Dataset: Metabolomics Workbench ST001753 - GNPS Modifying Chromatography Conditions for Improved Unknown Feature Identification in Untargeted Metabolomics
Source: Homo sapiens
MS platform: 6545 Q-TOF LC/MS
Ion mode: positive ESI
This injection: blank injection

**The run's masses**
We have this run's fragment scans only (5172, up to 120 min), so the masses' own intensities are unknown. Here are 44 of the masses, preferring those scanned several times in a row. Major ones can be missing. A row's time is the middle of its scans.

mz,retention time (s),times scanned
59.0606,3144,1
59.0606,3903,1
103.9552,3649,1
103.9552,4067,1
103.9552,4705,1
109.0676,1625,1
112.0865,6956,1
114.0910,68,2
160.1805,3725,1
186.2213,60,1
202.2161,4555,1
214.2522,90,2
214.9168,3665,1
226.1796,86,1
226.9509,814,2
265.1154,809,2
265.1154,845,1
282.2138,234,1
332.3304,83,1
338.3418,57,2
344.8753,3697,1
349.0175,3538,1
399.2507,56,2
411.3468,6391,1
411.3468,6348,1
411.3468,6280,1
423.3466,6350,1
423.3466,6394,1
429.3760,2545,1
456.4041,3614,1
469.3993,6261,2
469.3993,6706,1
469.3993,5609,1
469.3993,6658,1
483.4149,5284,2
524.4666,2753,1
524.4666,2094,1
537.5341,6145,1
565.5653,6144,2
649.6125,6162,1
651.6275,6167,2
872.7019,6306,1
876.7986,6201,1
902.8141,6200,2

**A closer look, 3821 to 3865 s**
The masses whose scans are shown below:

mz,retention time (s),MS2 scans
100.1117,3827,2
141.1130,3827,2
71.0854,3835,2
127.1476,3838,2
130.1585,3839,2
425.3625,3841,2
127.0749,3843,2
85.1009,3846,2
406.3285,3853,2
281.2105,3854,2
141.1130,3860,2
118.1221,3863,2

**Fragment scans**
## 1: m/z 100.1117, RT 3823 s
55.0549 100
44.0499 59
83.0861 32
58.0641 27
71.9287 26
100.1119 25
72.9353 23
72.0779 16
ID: Composition C6H14N+; not identified further.
Annotated peaks: m/z 44.0499 C2H6N+ (loss of C4H8); m/z 55.0549 C4H7+ (loss of C2H7N); m/z 58.0641 C3H8N+ (loss of C3H6); m/z 83.0861 C6H11+ (loss of NH3); m/z 100.1119 C6H14N+ (precursor)

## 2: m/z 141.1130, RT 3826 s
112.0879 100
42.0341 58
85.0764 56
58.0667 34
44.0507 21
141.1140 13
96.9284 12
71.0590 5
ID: Putatively Methenamine (C6H12N4, [M+H]+): C1N2CN3CN1CN(C2)C3.
Annotated peaks: m/z 42.0341 C2H4N+ (loss of C4H9N3); m/z 85.0764 C4H9N2+ (loss of C2H4N2); m/z 112.0879 C5H10N3+ (loss of CH3N); m/z 141.1140 C6H13N4+ (precursor)

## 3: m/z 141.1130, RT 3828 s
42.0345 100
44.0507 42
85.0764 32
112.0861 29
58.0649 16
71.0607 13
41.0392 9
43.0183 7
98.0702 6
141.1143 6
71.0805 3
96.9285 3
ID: [M+H]+, C6H12N4, C1N2CN3CN(C2)CN1C3, Methenamine [level 2].
Annotated peaks: m/z 42.0345 C2H4N+ (loss of C4H9N3); m/z 58.0649 C3H8N+ (loss of C3H5N3); m/z 71.0607 C3H7N2+ (loss of C3H6N2); m/z 85.0764 C4H9N2+ (loss of C2H4N2); m/z 112.0861 C5H10N3+ (loss of CH3N); m/z 141.1143 C6H13N4+ (precursor)

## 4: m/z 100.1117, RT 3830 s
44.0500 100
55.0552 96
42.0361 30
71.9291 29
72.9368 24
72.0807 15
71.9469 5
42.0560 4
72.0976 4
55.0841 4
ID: Ion C6H14N+, likely [M+H]+ of C6H13N; structure open.
Candidates for C6H13N [M+H]+, with the chance of each: CC1CCCCN1 (23%); 4-Methylpiperidine, CC1CCNCC1 (6%); Hexamethyleneimine, C1CCCNCC1 (5%); Cyclohexylamine, NC1CCCCC1 (5%); other (61%)
Annotated peaks: m/z 44.0500 C2H6N+ (loss of C4H8); m/z 55.0552 C4H7+ (loss of C2H7N); m/z 72.0807 C4H10N+ (loss of C2H4)

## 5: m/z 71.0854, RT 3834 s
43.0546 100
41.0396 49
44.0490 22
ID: Composition C5H11+; not identified further.
Annotated peaks: m/z 41.0396 C3H5+ (loss of C2H6); m/z 43.0546 C3H7+ (loss of C2H4)

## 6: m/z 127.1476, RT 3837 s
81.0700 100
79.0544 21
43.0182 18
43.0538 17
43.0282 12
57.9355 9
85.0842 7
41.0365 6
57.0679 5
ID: Tentative composition C9H19+. The call may need more than this one scan. Much of the strong signal is not assigned to this ion.

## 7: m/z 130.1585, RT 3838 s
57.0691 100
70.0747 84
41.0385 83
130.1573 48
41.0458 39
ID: Composition C8H20N+; not identified further.
Annotated peaks: m/z 41.0385 C3H5+; m/z 57.0691 C4H9+ (loss of C4H11N)

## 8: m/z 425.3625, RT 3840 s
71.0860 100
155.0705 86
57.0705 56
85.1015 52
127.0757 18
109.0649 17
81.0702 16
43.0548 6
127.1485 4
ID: C26H48O4, seen as [M+H]+. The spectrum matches DINCH, CC(C)CCCCCCOC(=O)C1CCCCC1C(=O)OCCCCCCC(C)C (MSI level 2).
Annotated peaks: m/z 57.0705 C4H9+ (piece *CC(C)C); m/z 71.0860 C5H11+ (piece *CCC(C)C); m/z 81.0702 C6H9+; m/z 85.1015 C6H13+ (piece *CCCC(C)C); m/z 109.0649 C7H9O+; m/z 127.0757 C7H11O2+; m/z 127.1485 C9H19+ (piece *CCCCCCC(C)C); m/z 155.0705 C8H11O3+

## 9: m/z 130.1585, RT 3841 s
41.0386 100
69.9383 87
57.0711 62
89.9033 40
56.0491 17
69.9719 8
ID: Composition C8H20N+; not identified further.

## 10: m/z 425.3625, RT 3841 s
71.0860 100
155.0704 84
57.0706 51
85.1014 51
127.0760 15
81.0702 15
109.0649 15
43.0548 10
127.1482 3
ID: C26H48O4, seen as [M+H]+. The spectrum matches DINCH, CC(C)CCCCCCOC(=O)C1CCCCC1C(=O)OCCCCCCC(C)C (MSI level 2).
Annotated peaks: m/z 57.0706 C4H9+ (piece *CC(C)C); m/z 71.0860 C5H11+ (piece *CCC(C)C); m/z 81.0702 C6H9+; m/z 85.1014 C6H13+ (piece *CCCC(C)C); m/z 109.0649 C7H9O+; m/z 127.0760 C7H11O2+; m/z 127.1482 C9H19+ (piece *CCCCCCC(C)C); m/z 155.0704 C8H11O3+

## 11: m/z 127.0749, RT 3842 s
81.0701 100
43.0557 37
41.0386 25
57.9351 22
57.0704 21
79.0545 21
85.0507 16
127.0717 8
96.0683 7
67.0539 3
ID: Ion C7H11O2+, likely [M+H]+ of C7H10O2; structure open.
Annotated peaks: m/z 41.0386 C3H5+ (loss of C4H6O2); m/z 57.0704 C4H9+ (loss of C3H2O2); m/z 79.0545 C6H7+ (loss of CH4O2); m/z 81.0701 C6H9+ (loss of CH2O2)

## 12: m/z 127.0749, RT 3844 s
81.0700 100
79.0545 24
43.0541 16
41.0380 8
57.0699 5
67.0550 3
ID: Composition C7H11O2+; not identified further.
Annotated peaks: m/z 41.0380 C3H5+ (loss of C4H6O2); m/z 43.0541 C3H7+ (loss of C4H4O2); m/z 57.0699 C4H9+ (loss of C3H2O2); m/z 79.0545 C6H7+ (loss of CH4O2); m/z 81.0700 C6H9+ (loss of CH2O2)

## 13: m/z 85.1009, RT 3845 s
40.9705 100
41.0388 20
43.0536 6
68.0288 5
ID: Composition C6H13+; not identified further. Much of the strong signal is not assigned to this ion.

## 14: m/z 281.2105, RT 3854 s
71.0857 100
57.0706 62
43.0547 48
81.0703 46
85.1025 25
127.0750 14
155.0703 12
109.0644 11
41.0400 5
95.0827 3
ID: Composition C17H29O3+; not identified further.
Annotated peaks: m/z 43.0547 C3H7+; m/z 57.0706 C4H9+; m/z 71.0857 C5H11+; m/z 81.0703 C6H9+; m/z 109.0644 C7H9O+ (loss of C10H20O2); m/z 127.0750 C7H11O2+ (loss of C10H18O); m/z 155.0703 C8H11O3+ (loss of C9H18)

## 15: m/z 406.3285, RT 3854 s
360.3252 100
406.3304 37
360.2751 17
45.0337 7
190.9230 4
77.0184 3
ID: Losses from the precursor: CH2O2 to 360.3252. Small ions: 45.0337 C2H5O+. Ranked ion formulas (unconfirmed): C25H44NO3+, score 0.45.

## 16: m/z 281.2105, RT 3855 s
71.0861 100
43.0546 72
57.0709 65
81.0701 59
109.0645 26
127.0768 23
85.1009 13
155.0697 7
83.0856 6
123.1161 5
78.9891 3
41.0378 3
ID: Composition C17H29O3+; not identified further.
Annotated peaks: m/z 43.0546 C3H7+; m/z 57.0709 C4H9+; m/z 71.0861 C5H11+; m/z 81.0701 C6H9+; m/z 83.0856 C6H11+ (loss of C11H18O3); m/z 85.1009 C6H13+ (loss of C11H16O3); m/z 109.0645 C7H9O+ (loss of C10H20O2); m/z 123.1161 C9H15+ (loss of C8H14O3); m/z 155.0697 C8H11O3+ (loss of C9H18)

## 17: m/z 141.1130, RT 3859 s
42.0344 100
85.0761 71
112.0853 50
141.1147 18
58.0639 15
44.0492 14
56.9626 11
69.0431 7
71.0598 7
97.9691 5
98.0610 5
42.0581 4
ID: Tentative composition C6H13N4+. Another ion of the same compound would help confirm this.
Annotated peaks: m/z 42.0344 C2H4N+ (loss of C4H9N3); m/z 44.0492 C2H6N+ (loss of C4H7N3); m/z 71.0598 C3H7N2+ (loss of C3H6N2); m/z 85.0761 C4H9N2+ (loss of C2H4N2); m/z 141.1147 C6H13N4+ (precursor)

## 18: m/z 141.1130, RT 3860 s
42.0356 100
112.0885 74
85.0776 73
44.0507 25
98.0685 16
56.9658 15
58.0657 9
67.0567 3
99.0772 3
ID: Tentative composition C6H13N4+. Another ion of the same compound would help confirm this. Much of the strong signal is not assigned to this ion.

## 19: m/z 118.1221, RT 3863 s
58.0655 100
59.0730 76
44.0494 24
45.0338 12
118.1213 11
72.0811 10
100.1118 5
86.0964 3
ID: [M+H]+ of C6H15NO, probably N,N-Diethylethanolamine, CCN(CC)CCO. Class: Organonitrogen compounds.
Candidates for C6H15NO [M+H]+, with the chance of each: N,N-Diethylethanolamine, CCN(CC)CCO (79%); other (21%)
Annotated peaks: m/z 44.0494 C2H6N+ (loss of C4H10O); m/z 45.0338 C2H5O+ (loss of C4H11N); m/z 58.0655 C3H8N+ (loss of C3H8O); m/z 72.0811 C4H10N+ (loss of C2H6O); m/z 100.1118 C6H14N+ (loss of H2O)

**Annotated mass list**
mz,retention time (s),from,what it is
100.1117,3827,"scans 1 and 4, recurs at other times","probably C6H13N [M+H]+ (perhaps background, or a peak's tail)"
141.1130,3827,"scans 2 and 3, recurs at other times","putatively Methenamine, C6H12N4 [M+H]+, usually a lab contaminant (perhaps background, or a peak's tail)"
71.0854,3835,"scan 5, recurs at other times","C5H11+ (perhaps background, or a peak's tail)"
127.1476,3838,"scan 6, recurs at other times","tentatively C9H19+ (the spectrum may be mixed) (perhaps background, or a peak's tail)"
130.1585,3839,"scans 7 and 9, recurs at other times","C8H20N+ (perhaps background, or a peak's tail)"
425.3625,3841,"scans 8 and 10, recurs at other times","putatively DINCH, C26H48O4 [M+H]+, usually a lab contaminant (perhaps background, or a peak's tail)"
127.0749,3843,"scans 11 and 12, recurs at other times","probably C7H10O2 [M+H]+ (perhaps background, or a peak's tail)"
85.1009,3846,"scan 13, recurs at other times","probably C6H13+ (the spectrum may be mixed) (perhaps background, or a peak's tail)"
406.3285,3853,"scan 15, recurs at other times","unknown (perhaps background, or a peak's tail)"
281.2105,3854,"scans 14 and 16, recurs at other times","C17H29O3+ (perhaps background, or a peak's tail)"
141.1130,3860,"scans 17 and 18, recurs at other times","tentatively C6H13N4+ (perhaps background, or a peak's tail)"
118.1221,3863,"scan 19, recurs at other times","likely N,N-Diethylethanolamine, C6H15NO [M+H]+, usually a lab contaminant (perhaps background, or a peak's tail)"